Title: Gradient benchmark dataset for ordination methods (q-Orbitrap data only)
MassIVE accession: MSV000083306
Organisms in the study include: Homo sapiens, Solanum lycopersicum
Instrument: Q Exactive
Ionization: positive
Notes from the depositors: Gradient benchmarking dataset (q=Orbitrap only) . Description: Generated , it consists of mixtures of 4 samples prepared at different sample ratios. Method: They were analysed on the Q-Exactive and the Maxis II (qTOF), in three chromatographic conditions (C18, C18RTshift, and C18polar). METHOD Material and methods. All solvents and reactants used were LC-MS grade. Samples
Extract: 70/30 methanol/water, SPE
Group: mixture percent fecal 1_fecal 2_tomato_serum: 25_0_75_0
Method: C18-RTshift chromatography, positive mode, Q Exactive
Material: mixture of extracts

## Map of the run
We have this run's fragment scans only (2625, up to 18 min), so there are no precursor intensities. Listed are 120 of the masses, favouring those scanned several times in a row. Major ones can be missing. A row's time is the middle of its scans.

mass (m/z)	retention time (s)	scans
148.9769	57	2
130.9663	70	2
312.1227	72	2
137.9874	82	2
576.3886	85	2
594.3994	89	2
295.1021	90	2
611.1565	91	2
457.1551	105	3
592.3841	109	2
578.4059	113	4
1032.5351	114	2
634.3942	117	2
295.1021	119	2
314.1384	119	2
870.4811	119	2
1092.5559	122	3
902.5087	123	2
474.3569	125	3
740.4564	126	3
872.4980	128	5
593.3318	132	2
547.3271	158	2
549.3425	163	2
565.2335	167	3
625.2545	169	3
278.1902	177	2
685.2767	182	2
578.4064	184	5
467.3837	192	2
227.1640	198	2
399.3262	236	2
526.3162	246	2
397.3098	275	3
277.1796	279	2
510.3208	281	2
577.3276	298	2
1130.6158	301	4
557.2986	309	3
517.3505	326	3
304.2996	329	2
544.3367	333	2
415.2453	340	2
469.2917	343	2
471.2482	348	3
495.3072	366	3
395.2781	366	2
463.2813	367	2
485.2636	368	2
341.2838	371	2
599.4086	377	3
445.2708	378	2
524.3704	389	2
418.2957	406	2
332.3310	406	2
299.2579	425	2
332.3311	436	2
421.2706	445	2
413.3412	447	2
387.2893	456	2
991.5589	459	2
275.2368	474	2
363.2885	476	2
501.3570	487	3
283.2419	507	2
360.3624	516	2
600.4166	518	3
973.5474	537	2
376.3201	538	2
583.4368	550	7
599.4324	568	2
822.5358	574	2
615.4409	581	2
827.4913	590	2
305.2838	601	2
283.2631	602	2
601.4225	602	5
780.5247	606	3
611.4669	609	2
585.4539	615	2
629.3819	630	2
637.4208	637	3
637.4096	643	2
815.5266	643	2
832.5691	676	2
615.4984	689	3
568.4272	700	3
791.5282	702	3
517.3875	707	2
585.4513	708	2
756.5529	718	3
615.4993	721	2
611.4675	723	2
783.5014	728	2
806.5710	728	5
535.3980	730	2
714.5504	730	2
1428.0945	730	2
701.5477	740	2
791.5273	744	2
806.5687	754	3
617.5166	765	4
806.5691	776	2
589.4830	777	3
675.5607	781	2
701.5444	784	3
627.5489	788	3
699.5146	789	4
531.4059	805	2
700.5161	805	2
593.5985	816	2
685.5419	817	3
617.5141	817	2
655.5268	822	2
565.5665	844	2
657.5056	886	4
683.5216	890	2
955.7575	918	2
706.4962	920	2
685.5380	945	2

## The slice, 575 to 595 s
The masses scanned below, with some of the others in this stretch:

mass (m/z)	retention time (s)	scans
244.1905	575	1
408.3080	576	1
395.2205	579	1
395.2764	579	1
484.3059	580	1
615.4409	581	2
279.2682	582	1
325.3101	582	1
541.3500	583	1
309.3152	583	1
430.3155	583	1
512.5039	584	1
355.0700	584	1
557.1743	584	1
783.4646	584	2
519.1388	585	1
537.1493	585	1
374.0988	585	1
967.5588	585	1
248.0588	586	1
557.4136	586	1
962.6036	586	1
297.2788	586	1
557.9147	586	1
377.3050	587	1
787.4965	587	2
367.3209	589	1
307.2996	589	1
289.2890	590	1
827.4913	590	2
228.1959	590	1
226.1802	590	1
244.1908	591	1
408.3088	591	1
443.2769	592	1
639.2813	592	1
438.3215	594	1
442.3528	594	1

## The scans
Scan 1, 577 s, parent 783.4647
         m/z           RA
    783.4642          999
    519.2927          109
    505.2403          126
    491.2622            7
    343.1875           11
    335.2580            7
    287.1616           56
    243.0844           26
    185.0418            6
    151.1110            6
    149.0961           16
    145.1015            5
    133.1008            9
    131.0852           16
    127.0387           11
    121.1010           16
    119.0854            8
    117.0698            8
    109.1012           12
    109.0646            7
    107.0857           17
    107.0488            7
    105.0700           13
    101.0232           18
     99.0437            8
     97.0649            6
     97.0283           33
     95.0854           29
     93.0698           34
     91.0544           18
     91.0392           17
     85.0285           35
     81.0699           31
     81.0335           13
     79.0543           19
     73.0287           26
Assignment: Best ion formula, uncertain: C43H68NaO11+. Estimated probability 0.53.
Peaks: m/z 73.0287 C3H5O2+; m/z 79.0543 C6H7+; m/z 81.0335 C5H5O+; m/z 81.0699 C6H9+; m/z 85.0285 C4H5O2+; m/z 91.0392 C3H7O3+; m/z 91.0544 C7H7+; m/z 93.0698 C7H9+; m/z 95.0854 C7H11+; m/z 97.0283 C5H5O2+; m/z 97.0649 C6H9O+; m/z 99.0437 C5H7O2+; m/z 101.0232 C4H5O3+; m/z 105.0700 C8H9+; m/z 107.0488 C7H7O+; m/z 107.0857 C8H11+; m/z 109.0646 C7H9O+; m/z 109.1012 C8H13+; m/z 117.0698 C9H9+; m/z 119.0854 C9H11+; m/z 127.0387 C6H7O3+; m/z 131.0852 C10H11+; m/z 145.1015 C11H13+; m/z 149.0961 C10H13O+; m/z 151.1110 C10H15O+; m/z 185.0418 C6H10NaO5+; m/z 243.0844 C9H16NaO6+; m/z 287.1616 C16H24NaO3+; m/z 335.2580 C21H35O3+; m/z 343.1875 C19H28NaO4+; m/z 505.2403 C25H38NaO9+; m/z 519.2927 C27H44NaO8+; m/z 783.4642 C43H68NaO11+ (precursor)

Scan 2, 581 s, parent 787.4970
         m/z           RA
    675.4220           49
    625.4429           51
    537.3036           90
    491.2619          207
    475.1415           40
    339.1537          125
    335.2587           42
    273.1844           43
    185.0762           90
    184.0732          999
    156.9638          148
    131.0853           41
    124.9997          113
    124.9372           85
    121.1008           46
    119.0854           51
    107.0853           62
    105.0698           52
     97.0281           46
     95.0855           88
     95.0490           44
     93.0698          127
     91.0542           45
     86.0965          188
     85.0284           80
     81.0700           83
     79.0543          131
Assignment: Small ions: 119.0854 C9H11+, 107.0853 C8H11+, 105.0698 C8H9+, 95.0855 C7H11+, 93.0698 C7H9+, 86.0965 C5H12N+, 85.0284 C4H5O2+, 81.0700 C6H9+, 79.0543 C6H7+. Formula: undetermined. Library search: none.

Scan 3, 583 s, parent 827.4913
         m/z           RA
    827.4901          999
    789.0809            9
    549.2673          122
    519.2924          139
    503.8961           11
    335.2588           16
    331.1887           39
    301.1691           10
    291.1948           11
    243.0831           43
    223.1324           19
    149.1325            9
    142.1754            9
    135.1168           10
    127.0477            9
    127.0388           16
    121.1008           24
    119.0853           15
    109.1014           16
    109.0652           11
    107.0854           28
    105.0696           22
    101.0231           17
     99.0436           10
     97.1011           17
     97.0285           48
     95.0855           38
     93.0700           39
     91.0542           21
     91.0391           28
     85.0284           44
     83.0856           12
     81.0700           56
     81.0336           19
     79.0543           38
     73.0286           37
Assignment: Best ion formula, uncertain: C45H72NaO12+. Another ion of the same compound would help confirm this. Estimated probability 0.75.
Peaks: m/z 73.0286 C3H5O2+; m/z 79.0543 C6H7+; m/z 81.0336 C5H5O+; m/z 81.0700 C6H9+; m/z 83.0856 C6H11+; m/z 85.0284 C4H5O2+; m/z 91.0391 C3H7O3+; m/z 91.0542 C7H7+; m/z 93.0700 C7H9+; m/z 95.0855 C7H11+; m/z 97.0285 C5H5O2+; m/z 97.1011 C7H13+; m/z 99.0436 C5H7O2+; m/z 101.0231 C4H5O3+; m/z 105.0696 C8H9+; m/z 107.0854 C8H11+; m/z 109.0652 C7H9O+; m/z 109.1014 C8H13+; m/z 119.0853 C9H11+; m/z 127.0388 C6H7O3+; m/z 149.1325 C11H17+; m/z 223.1324 C13H19O3+; m/z 243.0831 C9H16NaO6+; m/z 291.1948 C18H27O3+; m/z 331.1887 C18H28NaO4+; m/z 335.2588 C21H35O3+; m/z 519.2924 C27H44NaO8+; m/z 827.4901 C45H72NaO12+ (precursor)

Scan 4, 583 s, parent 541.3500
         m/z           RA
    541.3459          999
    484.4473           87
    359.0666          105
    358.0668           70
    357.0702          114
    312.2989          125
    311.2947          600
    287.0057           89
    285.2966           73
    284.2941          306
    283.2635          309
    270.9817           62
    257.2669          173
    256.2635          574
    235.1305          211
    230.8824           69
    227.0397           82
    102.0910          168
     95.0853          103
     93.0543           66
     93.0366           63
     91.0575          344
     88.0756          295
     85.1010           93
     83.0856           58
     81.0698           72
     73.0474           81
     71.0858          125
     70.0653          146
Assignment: Small ions: 102.0910 C5H12NO+, 95.0853 C7H11+, 93.0543 C3H9O3+, 88.0756 C4H10NO+, 85.1010 C6H13+, 83.0856 C6H11+, 81.0698 C6H9+, 71.0858 C5H11+, 70.0653 C4H8N+. Often a marker: 70.0653 (proline immonium); isomers are possible. Formula: undetermined. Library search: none.

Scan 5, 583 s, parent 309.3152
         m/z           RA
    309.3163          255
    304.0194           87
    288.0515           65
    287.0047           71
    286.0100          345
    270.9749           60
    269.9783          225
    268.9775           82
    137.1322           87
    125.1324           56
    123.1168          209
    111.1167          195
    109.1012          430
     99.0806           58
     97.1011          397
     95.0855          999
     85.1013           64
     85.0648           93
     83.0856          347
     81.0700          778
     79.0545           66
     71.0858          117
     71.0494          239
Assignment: The ion is C21H41O+. Estimated probability 0.99.
Possible structures for C21H40O [M+H]+ (probability): henicos-6-en-2-one, CCCCCCCCCCCCCCC=CCCCC(C)=O: 0.09; henicos-6-en-11-one, CCCCCC=CCCCC(=O)CCCCCCCCCC: 0.04; not listed: 0.87
Peaks: m/z 71.0494 C4H7O+; m/z 71.0858 C5H11+; m/z 79.0545 C6H7+; m/z 81.0700 C6H9+; m/z 83.0856 C6H11+; m/z 85.0648 C5H9O+; m/z 85.1013 C6H13+; m/z 95.0855 C7H11+; m/z 97.1011 C7H13+; m/z 99.0806 C6H11O+; m/z 109.1012 C8H13+; m/z 111.1167 C8H15+ (loss of C13H26O); m/z 125.1324 C9H17+ (loss of C12H24O); m/z 137.1322 C10H17+ (loss of C11H24O); m/z 309.3163 C21H41O+ (precursor)

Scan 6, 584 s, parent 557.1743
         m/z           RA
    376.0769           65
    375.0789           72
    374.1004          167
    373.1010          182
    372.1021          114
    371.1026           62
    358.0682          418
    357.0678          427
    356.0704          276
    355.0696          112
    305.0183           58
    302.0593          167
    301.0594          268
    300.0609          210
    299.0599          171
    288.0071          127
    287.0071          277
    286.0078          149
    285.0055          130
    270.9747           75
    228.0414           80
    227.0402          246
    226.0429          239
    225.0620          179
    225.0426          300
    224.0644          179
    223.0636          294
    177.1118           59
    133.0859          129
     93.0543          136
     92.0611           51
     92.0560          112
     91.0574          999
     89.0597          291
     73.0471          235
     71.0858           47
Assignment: Small ions: 93.0543 C3H9O3+, 89.0597 C4H9O2+. Often a marker: 89.0597 (polyethylene glycol unit); isomers are possible. Formula: undetermined. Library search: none.

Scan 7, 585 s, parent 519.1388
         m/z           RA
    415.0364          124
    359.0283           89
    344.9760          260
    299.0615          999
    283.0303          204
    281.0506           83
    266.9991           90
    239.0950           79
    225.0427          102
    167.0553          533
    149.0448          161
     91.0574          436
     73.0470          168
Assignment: Reads as siloxane background ion. Estimated probability 0.95.

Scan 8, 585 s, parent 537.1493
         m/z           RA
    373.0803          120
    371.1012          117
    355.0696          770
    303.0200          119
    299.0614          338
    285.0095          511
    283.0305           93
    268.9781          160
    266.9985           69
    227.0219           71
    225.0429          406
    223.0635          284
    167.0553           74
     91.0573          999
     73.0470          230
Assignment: Reads as siloxane background ion. Estimated probability 0.95.

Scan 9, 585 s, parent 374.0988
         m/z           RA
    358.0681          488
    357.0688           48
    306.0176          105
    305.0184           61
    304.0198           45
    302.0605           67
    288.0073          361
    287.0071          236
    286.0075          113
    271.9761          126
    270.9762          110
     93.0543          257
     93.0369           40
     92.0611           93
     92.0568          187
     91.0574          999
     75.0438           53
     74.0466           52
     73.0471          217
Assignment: Small ions: 93.0543 C3H9O3+, 75.0438 C3H7O2+. Formula: undetermined. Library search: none.

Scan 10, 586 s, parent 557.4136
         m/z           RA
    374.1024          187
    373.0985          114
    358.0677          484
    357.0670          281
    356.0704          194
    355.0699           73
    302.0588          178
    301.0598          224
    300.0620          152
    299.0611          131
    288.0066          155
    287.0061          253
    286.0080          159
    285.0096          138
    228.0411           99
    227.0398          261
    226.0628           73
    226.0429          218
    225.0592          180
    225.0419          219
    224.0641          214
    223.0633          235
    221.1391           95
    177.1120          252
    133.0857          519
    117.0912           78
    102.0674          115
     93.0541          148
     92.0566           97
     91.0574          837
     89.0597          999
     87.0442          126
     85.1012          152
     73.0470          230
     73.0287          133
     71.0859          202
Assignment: Small ions: 117.0912 C6H13O2+, 93.0541 C3H9O3+, 89.0597 C4H9O2+, 87.0442 C4H7O2+, 85.1012 C6H13+, 73.0287 C3H5O2+, 71.0859 C5H11+. Often a marker: 89.0597 (polyethylene glycol unit); isomers are possible. Formula: undetermined. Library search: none.

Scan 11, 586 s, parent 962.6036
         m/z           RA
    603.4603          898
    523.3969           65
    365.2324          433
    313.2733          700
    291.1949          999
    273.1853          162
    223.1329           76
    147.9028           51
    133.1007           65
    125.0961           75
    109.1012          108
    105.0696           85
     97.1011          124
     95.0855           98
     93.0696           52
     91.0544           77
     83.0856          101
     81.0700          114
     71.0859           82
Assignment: Best ion formula, uncertain: C49H88NO17+. Estimated probability 0.56.
Peaks: m/z 71.0859 C5H11+; m/z 81.0700 C6H9+; m/z 83.0856 C6H11+; m/z 91.0544 C7H7+; m/z 93.0696 C7H9+; m/z 95.0855 C7H11+; m/z 97.1011 C7H13+; m/z 105.0696 C8H9+; m/z 109.1012 C8H13+; m/z 125.0961 C8H13O+; m/z 223.1329 C13H19O3+; m/z 273.1853 C18H25O2+; m/z 291.1949 C18H27O3+; m/z 313.2733 C19H37O3+; m/z 365.2324 C21H33O5+; m/z 603.4603 C37H63O6+

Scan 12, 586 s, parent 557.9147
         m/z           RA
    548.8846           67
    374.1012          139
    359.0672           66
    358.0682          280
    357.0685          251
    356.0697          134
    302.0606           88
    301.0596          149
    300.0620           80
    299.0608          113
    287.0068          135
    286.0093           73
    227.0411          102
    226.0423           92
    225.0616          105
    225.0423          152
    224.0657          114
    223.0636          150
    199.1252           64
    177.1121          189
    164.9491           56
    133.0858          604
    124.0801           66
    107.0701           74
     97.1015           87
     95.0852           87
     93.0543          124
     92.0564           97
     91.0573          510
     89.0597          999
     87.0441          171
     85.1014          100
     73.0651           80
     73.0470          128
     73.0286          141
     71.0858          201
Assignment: Small ions: 107.0701 C4H11O3+, 97.1015 C7H13+, 95.0852 C7H11+, 93.0543 C3H9O3+, 89.0597 C4H9O2+, 87.0441 C4H7O2+, 85.1014 C6H13+, 73.0651 C4H9O+, 73.0286 C3H5O2+, 71.0858 C5H11+. Often a marker: 89.0597 (polyethylene glycol unit); isomers are possible. Formula: undetermined. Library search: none.

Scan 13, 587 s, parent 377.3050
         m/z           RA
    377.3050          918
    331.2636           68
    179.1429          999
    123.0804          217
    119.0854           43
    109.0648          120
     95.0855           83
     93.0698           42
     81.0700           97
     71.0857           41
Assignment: The ion is C24H41O3+. Estimated probability 0.99.
Peaks: m/z 71.0857 C5H11+; m/z 81.0700 C6H9+; m/z 93.0698 C7H9+; m/z 95.0855 C7H11+; m/z 109.0648 C7H9O+; m/z 119.0854 C9H11+; m/z 123.0804 C8H11O+; m/z 179.1429 C12H19O+ (loss of C12H22O2); m/z 331.2636 C22H35O2+ (loss of C2H6O); m/z 377.3050 C24H41O3+ (precursor)

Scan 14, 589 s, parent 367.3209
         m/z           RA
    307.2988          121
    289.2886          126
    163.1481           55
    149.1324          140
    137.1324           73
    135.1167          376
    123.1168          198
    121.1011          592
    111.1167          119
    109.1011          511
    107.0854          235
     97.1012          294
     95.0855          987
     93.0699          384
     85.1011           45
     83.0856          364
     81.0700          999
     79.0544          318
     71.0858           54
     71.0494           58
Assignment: The ion is C23H43O3+. Estimated probability 0.99.
Peaks: m/z 71.0494 C4H7O+; m/z 71.0858 C5H11+; m/z 79.0544 C6H7+; m/z 81.0700 C6H9+; m/z 83.0856 C6H11+; m/z 85.1011 C6H13+; m/z 93.0699 C7H9+; m/z 95.0855 C7H11+; m/z 97.1012 C7H13+; m/z 107.0854 C8H11+; m/z 109.1011 C8H13+; m/z 111.1167 C8H15+; m/z 137.1324 C10H17+; m/z 149.1324 C11H17+; m/z 163.1481 C12H19+; m/z 289.2886 C21H37+ (loss of C2H6O3); m/z 307.2988 C21H39O+ (loss of C2H4O2)

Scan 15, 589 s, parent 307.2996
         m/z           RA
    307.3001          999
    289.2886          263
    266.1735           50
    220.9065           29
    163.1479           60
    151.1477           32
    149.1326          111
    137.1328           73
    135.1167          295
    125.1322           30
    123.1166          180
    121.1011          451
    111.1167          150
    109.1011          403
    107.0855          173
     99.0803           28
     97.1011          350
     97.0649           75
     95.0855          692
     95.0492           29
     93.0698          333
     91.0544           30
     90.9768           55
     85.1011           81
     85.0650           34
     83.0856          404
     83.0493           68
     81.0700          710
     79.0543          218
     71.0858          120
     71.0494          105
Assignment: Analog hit: FA 18:1 | [M+H-H2O]+ | delta +42.0470 | +C3H6. Ion formula C21H39O+. Most simply C3H6 more (longer chain), position undetermined. The formula is firmer than the structure.
Peaks: m/z 71.0494 C4H7O+; m/z 71.0858 C5H11+; m/z 79.0543 C6H7+; m/z 81.0700 C6H9+; m/z 83.0493 C5H7O+; m/z 83.0856 C6H11+; m/z 85.0650 C5H9O+; m/z 85.1011 C6H13+; m/z 91.0544 C7H7+; m/z 93.0698 C7H9+; m/z 95.0492 C6H7O+; m/z 95.0855 C7H11+; m/z 97.0649 C6H9O+; m/z 97.1011 C7H13+; m/z 99.0803 C6H11O+; m/z 107.0855 C8H11+; m/z 109.1011 C8H13+ (loss of C13H26O); m/z 111.1167 C8H15+ (loss of C13H24O); m/z 125.1322 C9H17+ (loss of C12H22O); m/z 137.1328 C10H17+ (loss of C11H22O); m/z 149.1326 C11H17+ (loss of C10H22O); m/z 151.1477 C11H19+ (loss of C10H20O); m/z 163.1479 C12H19+ (loss of C9H20O); m/z 289.2886 C21H37+ (loss of H2O); m/z 307.3001 C21H39O+ (precursor)

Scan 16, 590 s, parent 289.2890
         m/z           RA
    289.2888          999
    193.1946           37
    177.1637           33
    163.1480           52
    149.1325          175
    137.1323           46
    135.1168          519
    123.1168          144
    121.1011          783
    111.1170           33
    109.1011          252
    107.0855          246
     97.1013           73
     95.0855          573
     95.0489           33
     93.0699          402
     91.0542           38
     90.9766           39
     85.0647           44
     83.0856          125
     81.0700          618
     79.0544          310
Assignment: The ion is C21H37+. Estimated probability 1.00.
Possible structures for C21H38O [M+H-H2O]+ (probability): 2-ethyl-3-[(2Z,5Z)-heptadeca-2,5-dienyl]oxirane, CCCCCCCCCCCC=CCC=CCC1OC1CC: 0.07; CCC=CCC=CCC=CC(O)CCCCCCCCCC (in silico): 0.06; 14-methylicos-3-en-1-yn-5-ol, C#CC=CC(O)CCCCCCCCC(C)CCCCCC: 0.04; 19-methylicos-3-en-1-yn-5-ol, C#CC=CC(O)CCCCCCCCCCCCCC(C)C: 0.03; not listed: 0.80
Peaks: m/z 79.0544 C6H7+; m/z 81.0700 C6H9+; m/z 83.0856 C6H11+; m/z 91.0542 C7H7+ (loss of C14H30); m/z 93.0699 C7H9+ (loss of C14H28); m/z 95.0855 C7H11+ (loss of C14H26); m/z 97.1013 C7H13+ (loss of C14H24); m/z 107.0855 C8H11+ (loss of C13H26); m/z 109.1011 C8H13+ (loss of C13H24); m/z 111.1170 C8H15+ (loss of C13H22); m/z 137.1323 C10H17+ (loss of C11H20); m/z 149.1325 C11H17+ (loss of C10H20); m/z 163.1480 C12H19+ (loss of C9H18); m/z 177.1637 C13H21+ (loss of C8H16); m/z 193.1946 C14H25+ (loss of C7H12); m/z 289.2888 C21H37+ (precursor)

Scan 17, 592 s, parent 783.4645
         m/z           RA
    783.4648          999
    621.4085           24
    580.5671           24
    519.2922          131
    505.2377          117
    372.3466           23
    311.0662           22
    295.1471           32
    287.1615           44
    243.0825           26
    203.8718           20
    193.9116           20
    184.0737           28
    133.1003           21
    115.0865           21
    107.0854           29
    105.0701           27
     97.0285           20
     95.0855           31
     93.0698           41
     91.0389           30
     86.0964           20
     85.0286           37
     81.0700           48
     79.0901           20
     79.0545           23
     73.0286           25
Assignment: Small ions: 115.0865 C5H11N2O+, 107.0854 C8H11+, 105.0701 C8H9+, 97.0285 C5H5O2+, 95.0855 C7H11+, 93.0698 C7H9+, 91.0389 C3H7O3+, 86.0964 C5H12N+, 85.0286 C4H5O2+, 81.0700 C6H9+, 79.0545 C6H7+, 73.0286 C3H5O2+. Formula: undetermined. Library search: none.

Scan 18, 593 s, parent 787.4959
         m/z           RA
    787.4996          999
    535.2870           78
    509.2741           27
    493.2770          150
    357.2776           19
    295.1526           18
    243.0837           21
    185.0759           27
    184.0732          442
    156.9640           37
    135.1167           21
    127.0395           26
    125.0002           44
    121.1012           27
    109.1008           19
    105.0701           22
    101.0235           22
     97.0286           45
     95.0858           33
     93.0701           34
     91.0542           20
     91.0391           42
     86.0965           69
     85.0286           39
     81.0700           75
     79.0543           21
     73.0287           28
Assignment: Small ions: 105.0701 C8H9+, 97.0286 C5H5O2+, 95.0858 C7H11+, 93.0701 C7H9+, 91.0391 C3H7O3+, 86.0965 C5H12N+, 85.0286 C4H5O2+, 81.0700 C6H9+, 73.0287 C3H5O2+. Formula: undetermined. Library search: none.

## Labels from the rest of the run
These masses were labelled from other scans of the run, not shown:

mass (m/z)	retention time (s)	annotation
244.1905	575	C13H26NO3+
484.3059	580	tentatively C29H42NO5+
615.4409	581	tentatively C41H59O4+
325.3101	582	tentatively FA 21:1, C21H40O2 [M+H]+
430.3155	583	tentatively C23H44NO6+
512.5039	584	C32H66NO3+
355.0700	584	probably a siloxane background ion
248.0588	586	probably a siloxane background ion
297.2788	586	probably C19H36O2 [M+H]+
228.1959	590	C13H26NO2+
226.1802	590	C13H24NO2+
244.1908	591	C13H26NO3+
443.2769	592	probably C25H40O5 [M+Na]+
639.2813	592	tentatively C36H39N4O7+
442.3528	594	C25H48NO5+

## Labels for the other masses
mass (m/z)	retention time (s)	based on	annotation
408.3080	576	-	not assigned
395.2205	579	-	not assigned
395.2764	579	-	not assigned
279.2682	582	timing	probably [M+H-H2O]+ of the molecule that gives 297.2788 (C19H36O2)
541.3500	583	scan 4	not assigned
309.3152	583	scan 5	C21H41O+
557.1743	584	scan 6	not assigned
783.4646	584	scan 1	tentatively C43H68NaO11+
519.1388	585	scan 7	probably a siloxane background ion
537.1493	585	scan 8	probably a siloxane background ion
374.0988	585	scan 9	not assigned
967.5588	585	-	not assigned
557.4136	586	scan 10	not assigned
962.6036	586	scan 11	tentatively C49H88NO17+
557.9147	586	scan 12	not assigned
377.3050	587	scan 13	C24H41O3+
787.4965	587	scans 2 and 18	not assigned
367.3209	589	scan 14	C23H43O3+
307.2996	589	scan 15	C21H39O+
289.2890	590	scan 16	C21H37+
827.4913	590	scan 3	tentatively C45H72NaO12+
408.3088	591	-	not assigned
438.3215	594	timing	probably [M+NH4]+ of the molecule that gives 443.2769 (C25H40O5)

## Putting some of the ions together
- At 586 s, 2 masses probably come from one molecule, C19H36O2: 297.2788 [M+H]+ and 279.2682 [M+H-H2O]+.
- At 592 s, 2 masses probably come from one molecule, C25H40O5: 443.2769 [M+Na]+ and 438.3215 [M+NH4]+.